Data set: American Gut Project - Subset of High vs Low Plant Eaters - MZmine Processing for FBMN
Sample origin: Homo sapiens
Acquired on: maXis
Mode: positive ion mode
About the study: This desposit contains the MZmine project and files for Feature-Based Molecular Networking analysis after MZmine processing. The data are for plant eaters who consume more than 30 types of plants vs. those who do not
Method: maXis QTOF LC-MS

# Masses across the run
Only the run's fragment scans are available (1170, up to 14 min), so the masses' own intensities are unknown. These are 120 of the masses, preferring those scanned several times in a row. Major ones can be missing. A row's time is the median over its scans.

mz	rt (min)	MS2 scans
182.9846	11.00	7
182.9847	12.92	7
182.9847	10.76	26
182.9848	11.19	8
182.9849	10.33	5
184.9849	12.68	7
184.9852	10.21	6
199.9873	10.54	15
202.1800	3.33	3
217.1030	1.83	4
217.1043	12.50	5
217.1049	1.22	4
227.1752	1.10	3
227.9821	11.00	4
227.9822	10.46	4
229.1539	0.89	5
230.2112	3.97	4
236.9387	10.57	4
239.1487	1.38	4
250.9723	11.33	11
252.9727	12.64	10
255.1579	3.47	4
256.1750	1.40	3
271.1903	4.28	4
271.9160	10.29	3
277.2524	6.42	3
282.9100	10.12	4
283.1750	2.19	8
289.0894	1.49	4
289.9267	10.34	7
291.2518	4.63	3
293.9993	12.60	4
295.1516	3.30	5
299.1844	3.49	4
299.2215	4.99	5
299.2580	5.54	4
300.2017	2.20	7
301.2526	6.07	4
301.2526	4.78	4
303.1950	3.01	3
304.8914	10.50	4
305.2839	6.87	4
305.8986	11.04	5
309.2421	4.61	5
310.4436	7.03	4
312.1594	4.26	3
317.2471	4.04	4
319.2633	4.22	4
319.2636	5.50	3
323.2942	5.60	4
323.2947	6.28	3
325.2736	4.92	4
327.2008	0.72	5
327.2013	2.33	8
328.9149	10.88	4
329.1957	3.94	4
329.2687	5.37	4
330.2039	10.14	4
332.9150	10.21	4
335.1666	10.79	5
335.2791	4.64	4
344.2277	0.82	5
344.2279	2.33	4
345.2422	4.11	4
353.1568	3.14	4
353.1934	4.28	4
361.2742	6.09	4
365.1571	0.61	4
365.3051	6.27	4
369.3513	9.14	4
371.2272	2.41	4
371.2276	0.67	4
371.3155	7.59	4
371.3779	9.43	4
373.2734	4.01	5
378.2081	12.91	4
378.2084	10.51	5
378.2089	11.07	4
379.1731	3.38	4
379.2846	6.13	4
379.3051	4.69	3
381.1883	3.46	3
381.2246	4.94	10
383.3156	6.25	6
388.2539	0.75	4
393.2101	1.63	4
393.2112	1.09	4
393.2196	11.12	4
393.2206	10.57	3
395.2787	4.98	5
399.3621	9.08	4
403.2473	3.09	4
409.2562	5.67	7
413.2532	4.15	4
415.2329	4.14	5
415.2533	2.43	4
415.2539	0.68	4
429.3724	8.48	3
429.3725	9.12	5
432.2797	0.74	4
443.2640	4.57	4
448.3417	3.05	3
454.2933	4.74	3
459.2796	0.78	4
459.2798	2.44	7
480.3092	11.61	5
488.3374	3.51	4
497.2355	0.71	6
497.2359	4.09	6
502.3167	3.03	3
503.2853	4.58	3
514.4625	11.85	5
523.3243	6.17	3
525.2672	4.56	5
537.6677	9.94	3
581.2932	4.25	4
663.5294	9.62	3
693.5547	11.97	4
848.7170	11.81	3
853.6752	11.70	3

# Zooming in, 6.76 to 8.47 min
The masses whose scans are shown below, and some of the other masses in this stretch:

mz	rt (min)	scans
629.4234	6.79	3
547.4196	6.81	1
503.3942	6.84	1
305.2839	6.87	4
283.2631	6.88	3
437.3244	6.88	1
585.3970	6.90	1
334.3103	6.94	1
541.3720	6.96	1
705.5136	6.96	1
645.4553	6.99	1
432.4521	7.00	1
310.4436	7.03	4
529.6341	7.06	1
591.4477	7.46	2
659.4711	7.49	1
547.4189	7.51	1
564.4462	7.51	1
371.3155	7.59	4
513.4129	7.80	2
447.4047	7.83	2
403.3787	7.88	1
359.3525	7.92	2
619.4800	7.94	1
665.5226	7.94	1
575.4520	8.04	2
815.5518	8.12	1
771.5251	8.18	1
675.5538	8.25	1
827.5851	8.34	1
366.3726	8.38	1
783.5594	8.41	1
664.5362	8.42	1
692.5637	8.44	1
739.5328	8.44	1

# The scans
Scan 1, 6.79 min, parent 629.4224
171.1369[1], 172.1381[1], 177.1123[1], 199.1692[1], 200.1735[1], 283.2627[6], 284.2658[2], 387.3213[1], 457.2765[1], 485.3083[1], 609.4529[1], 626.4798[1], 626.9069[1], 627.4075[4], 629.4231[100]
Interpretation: Likely formula C32H62O10 ([M+Na]+, ion C32H62NaO10+). (p = 0.96). Likely class: Fatty Acyls.
Annotated peaks:
171.1369 = C10H19O2+
177.1123 = C8H17O4+
199.1692 = C12H23O2+
283.2627 = C18H35O2+
387.3213 = C24H44NaO2+
457.2765 = C22H42NaO8+
485.3083 = C24H46NaO8+
629.4231 = C32H62NaO10+ precursor
Structure candidates for C32H62O10 [M+Na]+, most likely first:
CCCCCCCCCC(=O)OCCOCCOCCOCCOCCOCCOCCOC(=O)CCCCCCC, p=0.49
CCCCCCCCCC(=O)OCCOCCOCCOCCOCCOCCOCCOC(=O)C(CC)CCCC, p=0.21
something else, p=0.30

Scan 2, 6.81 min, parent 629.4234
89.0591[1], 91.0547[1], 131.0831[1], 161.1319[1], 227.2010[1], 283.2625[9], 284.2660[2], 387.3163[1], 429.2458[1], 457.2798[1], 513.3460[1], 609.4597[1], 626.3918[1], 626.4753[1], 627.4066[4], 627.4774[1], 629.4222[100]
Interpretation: [M+Na]+ of C32H62O10; a weak lead is CCCCCCCCCCCC(=O)OCCOCCOCCOCCOCCOCCOCCOC(=O)CCCCC or something close to it.

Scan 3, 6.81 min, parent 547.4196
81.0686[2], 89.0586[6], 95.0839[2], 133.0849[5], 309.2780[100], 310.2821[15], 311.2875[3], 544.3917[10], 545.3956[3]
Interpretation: Likely formula C30H58O8 ([M+H]+, ion C30H59O8+). (p = 0.98).
Annotated peaks:
309.2780 = C20H37O2+

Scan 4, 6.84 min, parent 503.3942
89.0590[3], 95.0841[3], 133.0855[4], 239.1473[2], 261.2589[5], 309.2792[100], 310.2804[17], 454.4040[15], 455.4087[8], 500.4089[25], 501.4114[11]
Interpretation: [M+H]+ of C28H54O7; a weak lead is CCCCCCCCCCCC(=O)OCCOCCOCCOCCOC(=O)CCCCCCC or something close to it. This scan alone may not settle the call. (p = 0.60).
Annotated peaks:
309.2792 = C20H37O2+

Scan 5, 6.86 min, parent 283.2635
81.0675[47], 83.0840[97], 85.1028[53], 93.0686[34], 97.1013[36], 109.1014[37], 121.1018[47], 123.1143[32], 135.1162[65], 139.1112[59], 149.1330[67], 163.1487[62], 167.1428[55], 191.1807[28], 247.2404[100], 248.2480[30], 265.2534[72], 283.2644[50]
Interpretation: Neutral losses: 2 H2O to 247.2404. Low-mass fragments fit 167.1428 C11H19O+, 109.1014 C8H13+, 97.1013 C7H13+.

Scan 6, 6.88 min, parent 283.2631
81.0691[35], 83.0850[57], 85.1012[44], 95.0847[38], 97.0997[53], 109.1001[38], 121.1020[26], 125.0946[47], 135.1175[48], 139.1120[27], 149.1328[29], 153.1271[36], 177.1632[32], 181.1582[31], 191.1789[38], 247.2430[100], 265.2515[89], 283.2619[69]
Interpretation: Ion formula C18H35O2+; adduct and structure open. (p = 1.00).
Annotated peaks:
81.0691 = C6H9+
83.0850 = C6H11+
85.1012 = C6H13+
95.0847 = C7H11+
109.1001 = C8H13+
125.0946 = C8H13O+
139.1120 = C9H15O+
153.1271 = C10H17O+
181.1582 = C12H21O+
265.2515 = C18H33O+ loss of H2O
283.2619 = C18H35O2+ precursor

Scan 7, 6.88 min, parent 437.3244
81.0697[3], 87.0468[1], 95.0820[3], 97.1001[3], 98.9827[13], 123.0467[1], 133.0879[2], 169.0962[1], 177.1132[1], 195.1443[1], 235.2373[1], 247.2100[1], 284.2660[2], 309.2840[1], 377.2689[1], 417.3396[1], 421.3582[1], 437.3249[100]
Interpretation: Low-mass fragments fit 97.1001 C7H13+, 81.0697 C6H9+.

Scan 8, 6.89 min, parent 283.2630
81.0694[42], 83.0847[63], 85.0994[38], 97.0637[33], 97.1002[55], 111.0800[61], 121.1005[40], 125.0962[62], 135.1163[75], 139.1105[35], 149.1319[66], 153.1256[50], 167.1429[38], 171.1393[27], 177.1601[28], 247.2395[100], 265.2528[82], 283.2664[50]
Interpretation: Low-mass fragments fit 167.1429 C11H19O+, 125.0962 C8H13O+, 97.1002 C7H13+, 83.0847 C6H11+, 81.0694 C6H9+.

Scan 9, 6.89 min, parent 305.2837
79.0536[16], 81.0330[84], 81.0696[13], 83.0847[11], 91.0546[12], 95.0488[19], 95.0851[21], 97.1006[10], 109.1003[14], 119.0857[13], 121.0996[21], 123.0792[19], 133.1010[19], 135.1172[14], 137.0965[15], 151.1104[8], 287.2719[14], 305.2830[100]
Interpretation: Ion formula C21H37O+; adduct and structure open. (p = 0.96).
Annotated peaks:
79.0536 = C6H7+
81.0330 = C5H5O+
81.0696 = C6H9+
83.0847 = C6H11+
91.0546 = C7H7+
95.0488 = C6H7O+
95.0851 = C7H11+
97.1006 = C7H13+
109.1003 = C8H13+
119.0857 = C9H11+
123.0792 = C8H11O+
133.1010 = C10H13+
151.1104 = C10H15O+
287.2719 = C21H35+ loss of H2O
305.2830 = C21H37O+ precursor

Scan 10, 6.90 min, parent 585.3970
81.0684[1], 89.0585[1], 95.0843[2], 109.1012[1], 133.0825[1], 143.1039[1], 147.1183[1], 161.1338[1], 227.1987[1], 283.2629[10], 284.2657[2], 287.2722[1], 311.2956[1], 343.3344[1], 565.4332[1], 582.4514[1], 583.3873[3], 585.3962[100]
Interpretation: [M+Na]+ of C30H58O9; a weak lead is CCCCCCCCCCCCCCCCCC(=O)OCCOCCOCCOCCOCCOCC(=O)O or something close to it. This scan alone may not settle the call. (p = 0.64).
Annotated peaks:
89.0585 = C4H9O2+
95.0843 = C7H11+
109.1012 = C8H13+
227.1987 = C14H27O2+
283.2629 = C18H35O2+
287.2722 = C21H35+
585.3962 = C30H58NaO9+ precursor

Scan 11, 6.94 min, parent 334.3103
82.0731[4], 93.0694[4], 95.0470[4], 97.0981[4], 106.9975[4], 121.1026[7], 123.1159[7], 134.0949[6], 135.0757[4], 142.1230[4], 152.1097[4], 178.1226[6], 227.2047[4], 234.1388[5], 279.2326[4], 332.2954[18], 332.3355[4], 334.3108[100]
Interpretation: Ion formula C22H40NO+; adduct and structure open. This scan alone may not settle the call.

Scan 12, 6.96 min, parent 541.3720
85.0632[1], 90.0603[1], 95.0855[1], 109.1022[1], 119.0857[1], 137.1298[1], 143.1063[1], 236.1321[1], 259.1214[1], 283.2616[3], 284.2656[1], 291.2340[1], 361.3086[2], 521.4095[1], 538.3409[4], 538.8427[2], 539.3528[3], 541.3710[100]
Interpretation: Tentative composition C28H54NaO8+. This scan alone may not settle the call.

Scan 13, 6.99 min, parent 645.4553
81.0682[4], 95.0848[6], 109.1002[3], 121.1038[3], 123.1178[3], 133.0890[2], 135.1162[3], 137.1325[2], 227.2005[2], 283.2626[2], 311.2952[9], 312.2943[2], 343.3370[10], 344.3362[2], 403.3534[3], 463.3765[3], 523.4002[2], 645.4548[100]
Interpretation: Low-mass fragments fit 137.1325 C10H17+, 135.1162 C10H15+, 109.1002 C8H13+, 95.0848 C7H11+.

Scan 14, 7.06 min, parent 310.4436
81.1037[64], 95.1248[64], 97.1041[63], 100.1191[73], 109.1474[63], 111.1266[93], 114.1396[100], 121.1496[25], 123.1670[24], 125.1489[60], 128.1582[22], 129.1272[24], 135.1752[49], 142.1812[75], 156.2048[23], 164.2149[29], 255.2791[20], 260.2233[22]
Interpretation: No confident match or formula.

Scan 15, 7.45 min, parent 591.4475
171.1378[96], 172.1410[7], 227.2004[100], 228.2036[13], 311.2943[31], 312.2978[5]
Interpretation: [M+H]+ of C32H62O9; probably CCCCCCCCCCCC(=O)OCCOCCOCCOCCOCCOCCOC(=O)CCCCCCC or a near isomer. (p = 0.72).
Annotated peaks:
171.1378 = C10H19O2+
227.2004 = C14H27O2+
311.2943 = C20H39O2+

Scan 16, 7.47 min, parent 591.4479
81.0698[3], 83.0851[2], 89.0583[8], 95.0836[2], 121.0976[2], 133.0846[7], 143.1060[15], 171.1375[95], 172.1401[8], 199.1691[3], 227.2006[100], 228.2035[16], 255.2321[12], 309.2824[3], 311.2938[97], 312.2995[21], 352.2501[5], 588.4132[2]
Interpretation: [M+H]+ of C32H62O9; a weak lead is CCCCCCCCCCCC(=O)OCCOCCOCCOCCOCCOCCOC(=O)CCCCCCC or something close to it. (p = 0.69).
Annotated peaks:
143.1060 = C8H15O2+
171.1375 = C10H19O2+
227.2006 = C14H27O2+
255.2321 = C16H31O2+
311.2938 = C20H39O2+

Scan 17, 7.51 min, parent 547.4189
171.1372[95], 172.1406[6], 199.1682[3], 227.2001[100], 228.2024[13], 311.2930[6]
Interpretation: [M+H]+ of C30H58O8; a weak lead is CCCCCCCCCCCC(=O)OCCOCCOCCOCCOCCOC(=O)CCCCCCC or something close to it. (p = 0.70).
Annotated peaks:
171.1372 = C10H19O2+
227.2001 = C14H27O2+
311.2930 = C20H39O2+

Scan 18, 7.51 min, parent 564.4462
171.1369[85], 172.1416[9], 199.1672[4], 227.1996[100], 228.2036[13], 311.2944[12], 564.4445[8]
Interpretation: Elutes with scan 17, and the two masses fit one molecule, C30H58O8, as [M+H]+ there and [M+NH4]+ here. [M+NH4]+ of C30H58O8; a weak lead is CCCCCCCCCCCC(=O)OCCOCCOCCOCCOCCOC(=O)CCCCCCC or something close to it. (p = 0.60).
Annotated peaks:
171.1369 = C10H19O2+
227.1996 = C14H27O2+
311.2944 = C20H39O2+
564.4445 = C30H62NO8+ precursor

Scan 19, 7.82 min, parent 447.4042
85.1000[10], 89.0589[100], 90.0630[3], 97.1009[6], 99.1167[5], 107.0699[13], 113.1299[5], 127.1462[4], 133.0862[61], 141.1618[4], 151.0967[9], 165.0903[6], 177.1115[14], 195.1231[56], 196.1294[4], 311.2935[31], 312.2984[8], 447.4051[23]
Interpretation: [M+H]+ of C26H54O5; a weak lead is 2-[2-[2-(2-octadecoxyethoxy)ethoxy]ethoxy]ethanol, CCCCCCCCCCCCCCCCCCOCCOCCOCCOCCO or something close to it. (p = 0.68).
Annotated peaks:
85.1000 = C6H13+
97.1009 = C7H13+
99.1167 = C7H15+
107.0699 = C4H11O3+
151.0967 = C6H15O4+
447.4051 = C26H55O5+ precursor

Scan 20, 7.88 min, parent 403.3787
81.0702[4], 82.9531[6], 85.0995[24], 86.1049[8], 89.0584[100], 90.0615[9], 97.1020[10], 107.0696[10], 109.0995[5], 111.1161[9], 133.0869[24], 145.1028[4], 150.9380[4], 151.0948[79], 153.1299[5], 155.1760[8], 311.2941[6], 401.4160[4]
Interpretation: Low-mass fragments fit 111.1161 C8H15+, 107.0696 C4H11O3+, 89.0584 C4H9O2+. Commonly read as 89.0584 (polyethylene glycol unit), though other structures fit.

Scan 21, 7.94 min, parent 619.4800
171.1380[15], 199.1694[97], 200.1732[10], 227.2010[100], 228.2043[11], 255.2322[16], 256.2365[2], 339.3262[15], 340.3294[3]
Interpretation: Tentative composition C34H67O9+. (p = 0.45).
Annotated peaks:
171.1380 = C10H19O2+
199.1694 = C12H23O2+
255.2322 = C16H31O2+
339.3262 = C22H43O2+

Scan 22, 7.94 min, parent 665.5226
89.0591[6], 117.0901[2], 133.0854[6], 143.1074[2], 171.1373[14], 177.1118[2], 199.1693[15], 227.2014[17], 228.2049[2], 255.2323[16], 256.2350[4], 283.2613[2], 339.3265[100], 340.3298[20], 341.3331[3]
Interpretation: Tentative composition C36H73O10+.

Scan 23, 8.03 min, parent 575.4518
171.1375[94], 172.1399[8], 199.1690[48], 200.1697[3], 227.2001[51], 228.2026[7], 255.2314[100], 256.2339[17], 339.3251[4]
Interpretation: Tentative composition C32H63O8+. (p = 0.64).
Annotated peaks:
171.1375 = C10H19O2+
199.1690 = C12H23O2+
227.2001 = C14H27O2+
255.2314 = C16H31O2+
339.3251 = C22H43O2+
Structure candidates for C32H62O8 [M+H]+, most likely first:
CCCCCCCCCCCCCC(=O)OCCOCCOCCOCCOCCOC(=O)CCCCCCC (in silico), p=0.16
something else, p=0.84

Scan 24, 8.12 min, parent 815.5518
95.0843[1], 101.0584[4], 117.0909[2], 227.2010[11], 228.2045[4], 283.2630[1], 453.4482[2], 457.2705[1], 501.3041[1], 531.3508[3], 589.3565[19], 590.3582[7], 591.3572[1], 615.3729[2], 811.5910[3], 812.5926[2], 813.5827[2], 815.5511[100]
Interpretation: Low-mass fragments fit 117.0909 C6H13O2+, 95.0843 C7H11+.

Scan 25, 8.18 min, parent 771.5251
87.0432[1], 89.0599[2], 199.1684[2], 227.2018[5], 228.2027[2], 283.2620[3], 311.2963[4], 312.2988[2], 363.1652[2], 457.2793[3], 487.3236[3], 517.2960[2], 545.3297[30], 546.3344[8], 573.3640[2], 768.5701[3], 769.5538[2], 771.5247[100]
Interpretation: Tentative composition C40H76NaO12+. (p = 0.69).
Annotated peaks:
87.0432 = C4H7O2+
89.0599 = C4H9O2+
199.1684 = C12H23O2+
283.2620 = C18H35O2+
363.1652 = C16H27O9+
457.2793 = C24H41O8+
573.3640 = C30H53O10+
771.5247 = C40H76NaO12+ precursor

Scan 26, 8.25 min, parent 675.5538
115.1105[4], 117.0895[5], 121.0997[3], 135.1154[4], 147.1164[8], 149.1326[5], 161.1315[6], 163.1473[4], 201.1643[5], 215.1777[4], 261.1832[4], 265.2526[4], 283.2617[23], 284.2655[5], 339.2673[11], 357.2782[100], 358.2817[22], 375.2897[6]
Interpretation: Likely formula C42H74O6 ([M+H]+, ion C42H75O6+). (p = 0.88).
Annotated peaks:
117.0895 = C6H13O2+
147.1164 = C11H15+
149.1326 = C11H17+
161.1315 = C12H17+
215.1777 = C16H23+
261.1832 = C17H25O2+
265.2526 = C18H33O+
283.2617 = C18H35O2+
339.2673 = C24H35O+
357.2782 = C24H37O2+
375.2897 = C24H39O3+
Structure candidates for C42H74O6 [M+H]+, most likely first:
CCCCCCC(O)CCCCCCCCCCC(=O)OC1CCC2(C)C(CCC3C2CC(O)C2(C)C(C(C)CCC(=O)O)CCC32)C1 (in silico), p=0.08
CCCCCCC(O)CCCCCCCCCCC(=O)OC1CCC2(C)C(C1)CC(O)C1C2CCC2(C)C(C(C)CCC(=O)O)CCC12 (in silico), p=0.06
something else, p=0.86

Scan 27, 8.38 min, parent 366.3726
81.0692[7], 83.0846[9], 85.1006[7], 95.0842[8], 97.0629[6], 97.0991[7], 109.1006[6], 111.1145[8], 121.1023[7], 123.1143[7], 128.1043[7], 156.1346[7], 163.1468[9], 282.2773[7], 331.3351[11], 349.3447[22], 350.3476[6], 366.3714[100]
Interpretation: Probably FA 24:1 amide, C24H47NO, as [M+H]+. (p = 0.75).
Annotated peaks:
81.0692 = C6H9+
83.0846 = C6H11+
85.1006 = C6H13+
95.0842 = C7H11+
109.1006 = C8H13+
163.1468 = C12H19+
282.2773 = C18H36NO+ loss of C6H12
331.3351 = C24H43+ loss of H2O + NH3
349.3447 = C24H45O+ loss of NH3
366.3714 = C24H48NO+ precursor

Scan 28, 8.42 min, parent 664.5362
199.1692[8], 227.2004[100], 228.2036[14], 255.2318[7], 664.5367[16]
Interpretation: Likely formula C36H70O9 ([M+NH4]+, ion C36H74NO9+). (p = 0.93).
Annotated peaks:
199.1692 = C12H23O2+
227.2004 = C14H27O2+
255.2318 = C16H31O2+
664.5367 = C36H74NO9+ precursor

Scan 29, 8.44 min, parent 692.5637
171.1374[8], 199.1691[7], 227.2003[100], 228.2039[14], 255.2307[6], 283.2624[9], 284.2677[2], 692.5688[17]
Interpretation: Likely formula C38H74O9 ([M+NH4]+, ion C38H78NO9+). This scan alone may not settle the call. (p = 0.73).
Annotated peaks:
171.1374 = C10H19O2+
199.1691 = C12H23O2+
227.2003 = C14H27O2+
255.2307 = C16H31O2+
283.2624 = C18H35O2+
692.5688 = C38H78NO9+ precursor
Structure candidates for C38H74O9 [M+NH4]+, most likely first:
CCCCCCCCCCCCCC(=O)OCCOCCOCCOCCOCCOCCOC(=O)CCCCCCCCCCC (in silico), p=0.16
something else, p=0.84

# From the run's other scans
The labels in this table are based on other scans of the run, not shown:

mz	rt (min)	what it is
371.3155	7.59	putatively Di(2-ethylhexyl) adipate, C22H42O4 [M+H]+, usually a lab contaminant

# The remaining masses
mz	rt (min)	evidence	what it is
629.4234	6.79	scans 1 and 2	tentatively CCCCCCCCCCCC(=O)OCCOCCOCCOCCOCCOCCOCCOC(=O)CCCCC or an isomer, C32H62O10 [M+Na]+, usually a lab contaminant
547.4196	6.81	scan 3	probably C30H58O8 [M+H]+
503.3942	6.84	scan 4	tentatively CCCCCCCCCCCC(=O)OCCOCCOCCOCCOC(=O)CCCCCCC or an isomer, C28H54O7 [M+H]+, usually a lab contaminant
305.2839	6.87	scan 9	C21H37O+
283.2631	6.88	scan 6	C18H35O2+
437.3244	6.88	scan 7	no label
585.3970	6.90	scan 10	tentatively CCCCCCCCCCCCCCCCCC(=O)OCCOCCOCCOCCOCCOCC(=O)O or an isomer, C30H58O9 [M+Na]+, usually a lab contaminant
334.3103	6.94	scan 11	probably C22H40NO+
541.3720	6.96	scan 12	tentatively C28H54NaO8+
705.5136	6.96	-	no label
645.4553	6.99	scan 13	no label
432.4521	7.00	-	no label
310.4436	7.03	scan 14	no label
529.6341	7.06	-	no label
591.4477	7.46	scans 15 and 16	likely CCCCCCCCCCCC(=O)OCCOCCOCCOCCOCCOCCOC(=O)CCCCCCC or an isomer, C32H62O9 [M+H]+, usually a lab contaminant
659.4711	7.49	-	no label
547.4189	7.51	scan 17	tentatively CCCCCCCCCCCC(=O)OCCOCCOCCOCCOCCOC(=O)CCCCCCC or an isomer, C30H58O8 [M+H]+, usually a lab contaminant
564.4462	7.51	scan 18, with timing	probably [M+NH4]+ of the molecule that gives 547.4189 (tentatively CCCCCCCCCCCC(=O)OCCOCCOCCOCCOCCOC(=O)CCCCCCC or an isomer), usually a lab contaminant
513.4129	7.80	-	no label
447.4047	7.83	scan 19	tentatively 2-[2-[2-(2-octadecoxyethoxy)ethoxy]ethoxy]ethanol or an isomer, C26H54O5 [M+H]+, usually a lab contaminant
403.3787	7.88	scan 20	no label
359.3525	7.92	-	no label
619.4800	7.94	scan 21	tentatively C34H67O9+
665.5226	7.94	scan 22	tentatively C36H73O10+
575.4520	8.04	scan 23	tentatively C32H63O8+
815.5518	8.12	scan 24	no label
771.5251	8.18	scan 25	tentatively C40H76NaO12+
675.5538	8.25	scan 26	probably C42H74O6 [M+H]+
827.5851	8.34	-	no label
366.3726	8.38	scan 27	likely FA 24:1 amide, C24H47NO [M+H]+, usually a lab contaminant
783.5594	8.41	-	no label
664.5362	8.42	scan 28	probably C36H70O9 [M+NH4]+
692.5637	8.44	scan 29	probably C38H74O9 [M+NH4]+
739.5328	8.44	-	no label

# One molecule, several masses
- At 7.51 min, 2 masses probably come from one molecule, tentatively CCCCCCCCCCCC(=O)OCCOCCOCCOCCOCCOC(=O)CCCCCCC or an isomer (C30H58O8), usually a lab contaminant: 547.4189 [M+H]+ and 564.4462 [M+NH4]+.